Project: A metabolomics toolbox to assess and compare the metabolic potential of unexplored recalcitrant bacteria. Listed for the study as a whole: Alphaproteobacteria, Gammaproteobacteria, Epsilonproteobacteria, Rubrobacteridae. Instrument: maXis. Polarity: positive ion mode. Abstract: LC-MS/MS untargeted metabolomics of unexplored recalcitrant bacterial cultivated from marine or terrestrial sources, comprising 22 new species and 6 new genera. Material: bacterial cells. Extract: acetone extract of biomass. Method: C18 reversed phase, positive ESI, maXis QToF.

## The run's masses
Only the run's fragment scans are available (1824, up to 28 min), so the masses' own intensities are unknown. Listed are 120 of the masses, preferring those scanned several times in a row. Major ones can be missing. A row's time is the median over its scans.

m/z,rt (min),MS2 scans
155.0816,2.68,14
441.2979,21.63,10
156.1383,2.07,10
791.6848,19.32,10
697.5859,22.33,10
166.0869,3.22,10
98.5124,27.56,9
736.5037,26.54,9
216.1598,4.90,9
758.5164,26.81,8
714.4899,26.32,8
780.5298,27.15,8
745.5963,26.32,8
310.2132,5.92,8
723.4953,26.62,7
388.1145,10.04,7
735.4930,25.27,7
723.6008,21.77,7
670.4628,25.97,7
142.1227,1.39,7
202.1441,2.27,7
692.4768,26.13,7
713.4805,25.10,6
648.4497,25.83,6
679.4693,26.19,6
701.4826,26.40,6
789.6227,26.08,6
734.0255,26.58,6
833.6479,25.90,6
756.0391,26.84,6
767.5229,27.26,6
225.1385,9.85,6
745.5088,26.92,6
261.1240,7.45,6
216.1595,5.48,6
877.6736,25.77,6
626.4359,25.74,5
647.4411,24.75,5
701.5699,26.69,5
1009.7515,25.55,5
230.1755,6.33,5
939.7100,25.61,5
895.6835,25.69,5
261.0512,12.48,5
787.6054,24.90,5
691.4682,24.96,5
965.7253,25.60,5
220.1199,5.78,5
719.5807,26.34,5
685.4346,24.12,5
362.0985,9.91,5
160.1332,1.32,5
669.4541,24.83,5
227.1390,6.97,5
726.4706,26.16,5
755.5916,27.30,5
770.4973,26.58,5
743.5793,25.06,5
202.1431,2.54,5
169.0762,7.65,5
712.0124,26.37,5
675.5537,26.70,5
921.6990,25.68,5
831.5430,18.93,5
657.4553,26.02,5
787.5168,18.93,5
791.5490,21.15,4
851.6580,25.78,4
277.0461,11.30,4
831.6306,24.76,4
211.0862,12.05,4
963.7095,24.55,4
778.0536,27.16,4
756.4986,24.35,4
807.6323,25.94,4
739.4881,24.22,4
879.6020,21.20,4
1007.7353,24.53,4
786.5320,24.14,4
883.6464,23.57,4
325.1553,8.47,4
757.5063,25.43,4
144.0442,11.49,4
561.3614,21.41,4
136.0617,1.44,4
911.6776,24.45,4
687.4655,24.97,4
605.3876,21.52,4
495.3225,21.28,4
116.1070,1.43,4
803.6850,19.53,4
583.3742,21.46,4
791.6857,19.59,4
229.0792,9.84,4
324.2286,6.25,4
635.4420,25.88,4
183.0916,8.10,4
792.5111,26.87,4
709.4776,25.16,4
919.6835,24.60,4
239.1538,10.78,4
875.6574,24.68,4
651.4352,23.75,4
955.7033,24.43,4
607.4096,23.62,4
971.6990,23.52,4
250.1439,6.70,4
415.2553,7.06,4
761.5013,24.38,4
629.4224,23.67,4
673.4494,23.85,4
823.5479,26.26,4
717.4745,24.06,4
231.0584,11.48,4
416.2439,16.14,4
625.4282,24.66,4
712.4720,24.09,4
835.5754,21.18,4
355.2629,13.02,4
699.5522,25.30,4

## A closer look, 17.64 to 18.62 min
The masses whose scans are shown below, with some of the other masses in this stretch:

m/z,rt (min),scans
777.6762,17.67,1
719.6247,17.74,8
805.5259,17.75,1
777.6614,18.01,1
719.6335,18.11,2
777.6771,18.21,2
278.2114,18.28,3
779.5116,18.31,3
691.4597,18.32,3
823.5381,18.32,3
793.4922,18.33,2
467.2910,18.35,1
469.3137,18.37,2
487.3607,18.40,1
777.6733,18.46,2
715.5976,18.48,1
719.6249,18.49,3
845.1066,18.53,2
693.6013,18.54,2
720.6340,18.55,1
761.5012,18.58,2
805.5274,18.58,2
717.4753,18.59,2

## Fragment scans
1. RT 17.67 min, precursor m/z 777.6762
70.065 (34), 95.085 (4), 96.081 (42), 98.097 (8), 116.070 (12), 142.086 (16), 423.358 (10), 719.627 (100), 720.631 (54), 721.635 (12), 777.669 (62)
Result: By mass alone: 116.070 C5H10NO2+, 98.097 C6H12N+, 96.081 C6H10N+, 70.065 C4H8N+. Formula: undetermined. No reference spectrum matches.

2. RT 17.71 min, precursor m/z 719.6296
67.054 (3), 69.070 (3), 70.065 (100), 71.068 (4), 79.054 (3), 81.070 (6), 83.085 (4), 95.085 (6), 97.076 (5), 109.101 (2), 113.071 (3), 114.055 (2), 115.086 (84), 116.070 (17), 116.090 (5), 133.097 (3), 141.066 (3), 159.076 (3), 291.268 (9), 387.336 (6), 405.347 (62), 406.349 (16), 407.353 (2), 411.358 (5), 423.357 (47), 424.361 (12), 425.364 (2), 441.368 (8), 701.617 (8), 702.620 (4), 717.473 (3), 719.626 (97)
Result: Composition C44H83N2O5+; not identified further. (p = 0.99). Class: Carboxylic acids and derivatives.
Peak assignments: m/z 719.626 C44H83N2O5+ precursor | m/z 701.617 C44H81N2O4+ loss of H2O | m/z 441.368 C25H49N2O4+ | m/z 423.357 C25H47N2O3+ | m/z 411.358 C24H47N2O3+ | m/z 405.347 C25H45N2O2+ | m/z 387.336 C25H43N2O+ | m/z 291.268 C20H35O+ | m/z 116.070 C5H10NO2+ | m/z 115.086 C5H11N2O+ | m/z 97.076 C5H9N2+ | m/z 95.085 C7H11+ | m/z 81.070 C6H9+ | m/z 70.065 C4H8N+

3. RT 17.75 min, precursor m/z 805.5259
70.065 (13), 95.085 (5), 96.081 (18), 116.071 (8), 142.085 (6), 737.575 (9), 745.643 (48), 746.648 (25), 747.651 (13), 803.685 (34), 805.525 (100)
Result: By mass alone: 116.071 C5H10NO2+, 96.081 C6H10N+, 95.085 C7H11+, 70.065 C4H8N+. Formula: undetermined. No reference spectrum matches.

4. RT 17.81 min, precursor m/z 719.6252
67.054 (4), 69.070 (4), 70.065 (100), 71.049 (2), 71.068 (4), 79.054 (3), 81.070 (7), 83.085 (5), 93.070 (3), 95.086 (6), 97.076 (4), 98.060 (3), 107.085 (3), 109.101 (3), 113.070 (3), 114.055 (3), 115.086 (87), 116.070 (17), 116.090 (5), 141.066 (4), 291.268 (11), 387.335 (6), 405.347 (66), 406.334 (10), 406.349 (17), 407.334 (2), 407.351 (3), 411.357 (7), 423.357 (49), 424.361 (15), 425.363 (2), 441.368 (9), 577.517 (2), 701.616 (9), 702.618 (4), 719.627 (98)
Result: Tentative composition C44H83N2O5+. A better scan would help confirm this. (p = 0.64).
Candidates for C44H82N2O5 [M+H]+, with the chance of each: CCCCCCCCC=CC(CCCCCCCCC(=O)NC(CCCN)C(=O)O)OC(=O)CCCCCCCC=CCCCCCCCCC, p=7% | CCCCCCCCC=CCCCCCCCC(CC(=O)NC(CCCN)C(=O)O)OC(=O)CCCCCCCC=CCCCCCCCCC (in silico), p=3% | other, p=90%
Peak assignments: m/z 719.627 C44H83N2O5+ precursor | m/z 701.616 C44H81N2O4+ loss of H2O | m/z 441.368 C25H49N2O4+ | m/z 423.357 C25H47N2O3+ | m/z 411.357 C24H47N2O3+ | m/z 406.334 C25H44NO3+ | m/z 405.347 C25H45N2O2+ | m/z 291.268 C20H35O+ | m/z 141.066 C6H9N2O2+ | m/z 116.070 C5H10NO2+ | m/z 115.086 C5H11N2O+ | m/z 97.076 C5H9N2+ | m/z 95.086 C7H11+ | m/z 83.085 C6H11+ | m/z 81.070 C6H9+ | m/z 70.065 C4H8N+ | m/z 69.070 C5H9+

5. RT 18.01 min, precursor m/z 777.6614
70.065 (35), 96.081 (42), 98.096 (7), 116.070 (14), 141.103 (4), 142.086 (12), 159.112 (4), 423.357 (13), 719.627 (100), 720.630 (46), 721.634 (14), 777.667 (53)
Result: By mass alone: 116.070 C5H10NO2+, 98.096 C6H12N+, 96.081 C6H10N+, 70.065 C4H8N+. Formula: undetermined. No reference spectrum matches.

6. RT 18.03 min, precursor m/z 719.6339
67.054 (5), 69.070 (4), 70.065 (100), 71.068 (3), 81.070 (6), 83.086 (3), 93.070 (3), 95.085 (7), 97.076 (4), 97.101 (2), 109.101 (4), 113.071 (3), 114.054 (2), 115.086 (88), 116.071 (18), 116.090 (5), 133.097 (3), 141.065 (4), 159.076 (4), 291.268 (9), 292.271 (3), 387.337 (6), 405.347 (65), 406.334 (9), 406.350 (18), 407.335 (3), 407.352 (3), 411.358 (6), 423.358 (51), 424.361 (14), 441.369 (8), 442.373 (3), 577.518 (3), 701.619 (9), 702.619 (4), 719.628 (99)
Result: C44H83N2O5+; most likely C44H82N2O5 as [M+H]+. No structure assigned. (p = 0.96). Class: Carboxylic acids and derivatives.
Candidates for C44H82N2O5 [M+H]+, with the chance of each: CCCCCCCCC=CC(CCCCCCCCC(=O)NC(CCCN)C(=O)O)OC(=O)CCCCCCCC=CCCCCCCCCC, p=13% | CCCCCCCCC=CCCCCCCCC(CC(=O)NC(CCCN)C(=O)O)OC(=O)CCCCCCCC=CCCCCCCCCC (in silico), p=6% | other, p=81%
Peak assignments: m/z 719.628 C44H83N2O5+ precursor | m/z 701.619 C44H81N2O4+ loss of H2O | m/z 441.369 C25H49N2O4+ | m/z 423.358 C25H47N2O3+ | m/z 411.358 C24H47N2O3+ | m/z 406.334 C25H44NO3+ | m/z 405.347 C25H45N2O2+ | m/z 387.337 C25H43N2O+ | m/z 291.268 C20H35O+ | m/z 116.071 C5H10NO2+ | m/z 115.086 C5H11N2O+ | m/z 109.101 C8H13+ | m/z 97.076 C5H9N2+ | m/z 95.085 C7H11+ | m/z 81.070 C6H9+ | m/z 70.065 C4H8N+ | m/z 69.070 C5H9+ | m/z 67.054 C5H7+

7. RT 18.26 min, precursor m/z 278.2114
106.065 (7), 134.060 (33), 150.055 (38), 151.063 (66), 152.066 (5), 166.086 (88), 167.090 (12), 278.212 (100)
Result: C17H27NO2, seen as [M+H]+; assigned to 2-Ethylhexyl 4-(dimethylamino)benzoate, CCCCC(CC)COC(=O)c1ccc(N(C)C)cc1. (p = 0.95). Class: Benzene and substituted derivatives.
Candidates for C17H27NO2 [M+H]+, with the chance of each: 2-Ethylhexyl 4-(dimethylamino)benzoate, CCCCC(CC)COC(=O)c1ccc(N(C)C)cc1, p=95% | other, p=5%
Peak assignments: m/z 278.212 C17H28NO2+ precursor | m/z 166.086 C9H12NO2+ from *OC(=O)c1ccc(N(C)C)cc1 | m/z 151.063 C8H9NO2+• | m/z 150.055 C8H8NO2+ | m/z 134.060 C8H8NO+ | m/z 106.065 C7H8N+

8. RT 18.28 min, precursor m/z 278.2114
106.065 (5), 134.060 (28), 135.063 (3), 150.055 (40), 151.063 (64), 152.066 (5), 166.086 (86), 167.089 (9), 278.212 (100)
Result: Formula C17H27NO2, ion [M+H]+. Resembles 2-Ethylhexyl 4-(dimethylamino)benzoate (CCCCC(CC)COC(=O)c1ccc(N(C)C)cc1) but not peak for peak; possibly an isomer. Ambiguous: Terbucarb (CNC(=O)Oc1c(C(C)(C)C)cc(C)cc1C(C)(C)C) fits too. Belongs to Benzene and substituted derivatives.
Peak assignments: m/z 278.212 C17H28NO2+ precursor | m/z 166.086 C9H12NO2+ | m/z 151.063 C8H9NO2+• | m/z 150.055 C8H8NO2+ | m/z 134.060 C8H8NO+ | m/z 106.065 C7H8N+

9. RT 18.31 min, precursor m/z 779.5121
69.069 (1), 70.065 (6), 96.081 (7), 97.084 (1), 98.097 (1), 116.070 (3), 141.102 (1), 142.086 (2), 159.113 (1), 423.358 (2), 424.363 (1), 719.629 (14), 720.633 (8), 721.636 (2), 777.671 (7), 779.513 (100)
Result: By mass alone: 116.070 C5H10NO2+, 98.097 C6H12N+, 96.081 C6H10N+, 70.065 C4H8N+, 69.069 C5H9+. Formula: undetermined. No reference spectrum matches.

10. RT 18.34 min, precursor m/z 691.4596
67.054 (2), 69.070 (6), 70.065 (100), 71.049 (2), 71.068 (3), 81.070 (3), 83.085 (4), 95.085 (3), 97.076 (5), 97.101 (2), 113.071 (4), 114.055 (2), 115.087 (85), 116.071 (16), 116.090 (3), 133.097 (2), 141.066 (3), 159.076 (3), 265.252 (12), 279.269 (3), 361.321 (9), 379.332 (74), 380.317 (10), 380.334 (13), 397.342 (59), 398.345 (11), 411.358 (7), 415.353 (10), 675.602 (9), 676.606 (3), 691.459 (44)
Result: By mass alone: 116.071 C5H10NO2+, 115.087 C5H11N2O+, 70.065 C4H8N+, 69.070 C5H9+. Formula: undetermined. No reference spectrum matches.

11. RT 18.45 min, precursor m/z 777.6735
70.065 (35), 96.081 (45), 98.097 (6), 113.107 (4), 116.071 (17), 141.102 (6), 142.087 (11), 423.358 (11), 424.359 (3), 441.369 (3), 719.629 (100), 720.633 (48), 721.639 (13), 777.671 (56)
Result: By mass alone: 142.087 C7H12NO2+, 116.071 C5H10NO2+, 98.097 C6H12N+, 96.081 C6H10N+, 70.065 C4H8N+. Formula: undetermined. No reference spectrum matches.

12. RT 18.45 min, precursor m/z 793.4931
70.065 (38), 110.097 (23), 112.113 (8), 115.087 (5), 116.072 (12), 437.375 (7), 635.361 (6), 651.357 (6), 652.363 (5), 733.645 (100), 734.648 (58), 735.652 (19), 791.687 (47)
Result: By mass alone: 112.113 C7H14N+, 110.097 C7H12N+, 70.065 C4H8N+. Formula: undetermined. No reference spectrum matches.

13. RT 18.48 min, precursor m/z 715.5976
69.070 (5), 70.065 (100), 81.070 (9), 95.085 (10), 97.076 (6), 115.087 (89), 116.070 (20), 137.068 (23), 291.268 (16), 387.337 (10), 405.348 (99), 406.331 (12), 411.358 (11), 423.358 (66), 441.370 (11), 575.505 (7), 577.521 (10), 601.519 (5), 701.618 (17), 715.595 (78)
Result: [M+Na]+ of C42H80N2O5; a weak lead is CCCCCCCCCCC=CCCCCCCCCCCCC(=O)OC(CCCCCC)CCCCCC(=O)NC(CCCN)C(=O)O or something close to it. (p = 0.52). Class: Carboxylic acids and derivatives. Another ion of the same compound would help confirm this.
Peak assignments: m/z 715.595 C42H80N2NaO5+ precursor | m/z 575.505 C37H67O4+ | m/z 405.348 C25H45N2O2+ | m/z 387.337 C25H43N2O+ | m/z 291.268 C20H35O+ | m/z 137.068 C5H10N2NaO+ | m/z 116.070 C5H10NO2+ | m/z 115.087 C5H11N2O+ | m/z 97.076 C5H9N2+ | m/z 95.085 C7H11+ | m/z 81.070 C6H9+ | m/z 70.065 C4H8N+ | m/z 69.070 C5H9+

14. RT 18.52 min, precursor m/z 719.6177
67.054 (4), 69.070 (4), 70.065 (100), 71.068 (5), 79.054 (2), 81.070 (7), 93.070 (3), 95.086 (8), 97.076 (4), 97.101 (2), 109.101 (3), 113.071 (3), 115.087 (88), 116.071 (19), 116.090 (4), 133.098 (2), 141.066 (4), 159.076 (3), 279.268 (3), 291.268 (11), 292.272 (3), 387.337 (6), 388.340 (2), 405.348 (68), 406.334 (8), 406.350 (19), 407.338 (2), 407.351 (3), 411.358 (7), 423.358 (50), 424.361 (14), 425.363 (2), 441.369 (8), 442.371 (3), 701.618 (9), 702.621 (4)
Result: By mass alone: 116.071 C5H10NO2+, 115.087 C5H11N2O+, 95.086 C7H11+, 81.070 C6H9+, 70.065 C4H8N+. Formula: undetermined. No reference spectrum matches.

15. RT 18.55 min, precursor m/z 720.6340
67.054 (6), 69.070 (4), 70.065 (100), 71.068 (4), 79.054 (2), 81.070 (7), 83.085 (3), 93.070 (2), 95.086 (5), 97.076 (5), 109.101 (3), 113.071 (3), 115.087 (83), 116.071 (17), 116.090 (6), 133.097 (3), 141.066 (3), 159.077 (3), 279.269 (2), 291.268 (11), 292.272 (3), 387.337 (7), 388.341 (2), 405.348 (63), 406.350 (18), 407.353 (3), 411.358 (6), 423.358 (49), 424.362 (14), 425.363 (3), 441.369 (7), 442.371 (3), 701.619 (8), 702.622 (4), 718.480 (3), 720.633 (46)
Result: By mass alone: 116.071 C5H10NO2+, 115.087 C5H11N2O+, 97.076 C5H9N2+, 95.086 C7H11+, 81.070 C6H9+, 70.065 C4H8N+, 67.054 C5H7+. Formula: undetermined. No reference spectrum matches.

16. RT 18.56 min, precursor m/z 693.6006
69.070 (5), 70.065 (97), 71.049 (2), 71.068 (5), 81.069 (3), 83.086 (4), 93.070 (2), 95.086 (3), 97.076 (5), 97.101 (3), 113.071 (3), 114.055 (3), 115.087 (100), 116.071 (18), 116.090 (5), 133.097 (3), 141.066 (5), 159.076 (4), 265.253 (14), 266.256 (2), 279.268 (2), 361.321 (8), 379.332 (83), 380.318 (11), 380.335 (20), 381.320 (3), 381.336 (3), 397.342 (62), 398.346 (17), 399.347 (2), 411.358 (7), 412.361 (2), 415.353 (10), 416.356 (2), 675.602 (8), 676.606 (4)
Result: By mass alone: 116.071 C5H10NO2+, 115.087 C5H11N2O+, 70.065 C4H8N+. Formula: undetermined. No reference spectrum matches.

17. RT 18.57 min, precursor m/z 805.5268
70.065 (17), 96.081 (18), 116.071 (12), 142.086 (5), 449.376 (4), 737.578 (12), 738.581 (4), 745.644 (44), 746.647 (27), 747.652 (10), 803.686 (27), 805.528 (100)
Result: By mass alone: 116.071 C5H10NO2+, 96.081 C6H10N+, 70.065 C4H8N+. Formula: undetermined. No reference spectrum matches.

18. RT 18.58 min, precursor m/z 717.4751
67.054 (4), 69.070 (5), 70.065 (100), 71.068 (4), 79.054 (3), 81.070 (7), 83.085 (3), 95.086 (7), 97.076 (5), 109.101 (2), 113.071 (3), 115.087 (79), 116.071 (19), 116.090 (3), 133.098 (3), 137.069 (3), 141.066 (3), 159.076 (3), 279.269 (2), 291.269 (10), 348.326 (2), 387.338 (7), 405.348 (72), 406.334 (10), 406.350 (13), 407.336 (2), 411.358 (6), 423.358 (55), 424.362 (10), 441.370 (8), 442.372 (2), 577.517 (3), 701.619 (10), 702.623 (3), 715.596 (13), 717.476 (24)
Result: Tentative composition C42H67N2NaO4P+. A better scan would help confirm this. (p = 0.68).
Peak assignments: m/z 717.476 C42H67N2NaO4P+ precursor | m/z 291.269 C20H35O+ | m/z 115.087 C5H11N2O+ | m/z 97.076 C5H9N2+ | m/z 95.086 C7H11+ | m/z 81.070 C6H9+ | m/z 70.065 C4H8N+ | m/z 69.070 C5H9+ | m/z 67.054 C5H7+

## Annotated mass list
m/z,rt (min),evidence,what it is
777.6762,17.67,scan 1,unknown
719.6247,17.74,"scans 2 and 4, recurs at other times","C44H83N2O5+ (perhaps background, or a peak's tail)"
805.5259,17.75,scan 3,unknown
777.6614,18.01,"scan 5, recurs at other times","unknown (perhaps background, or a peak's tail)"
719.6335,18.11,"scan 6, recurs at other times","probably C44H82N2O5 [M+H]+ (perhaps background, or a peak's tail)"
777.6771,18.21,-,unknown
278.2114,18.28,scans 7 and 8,"2-Ethylhexyl 4-(dimethylamino)benzoate, C17H27NO2 [M+H]+"
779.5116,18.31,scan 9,unknown
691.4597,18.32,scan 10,unknown
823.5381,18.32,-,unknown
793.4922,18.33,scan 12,unknown
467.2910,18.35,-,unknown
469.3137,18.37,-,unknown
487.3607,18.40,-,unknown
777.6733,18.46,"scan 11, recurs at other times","unknown (perhaps background, or a peak's tail)"
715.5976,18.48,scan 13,"tentatively CCCCCCCCCCC=CCCCCCCCCCCCC(=O)OC(CCCCCC)CCCCCC(=O)NC(CCCN)C(=O)O or an isomer, C42H80N2O5 [M+Na]+"
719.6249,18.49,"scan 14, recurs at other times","unknown (perhaps background, or a peak's tail)"
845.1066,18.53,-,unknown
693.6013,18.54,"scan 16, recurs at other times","unknown (perhaps background, or a peak's tail)"
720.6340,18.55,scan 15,unknown
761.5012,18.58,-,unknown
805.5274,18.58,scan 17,unknown
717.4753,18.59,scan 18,tentatively C42H67N2NaO4P+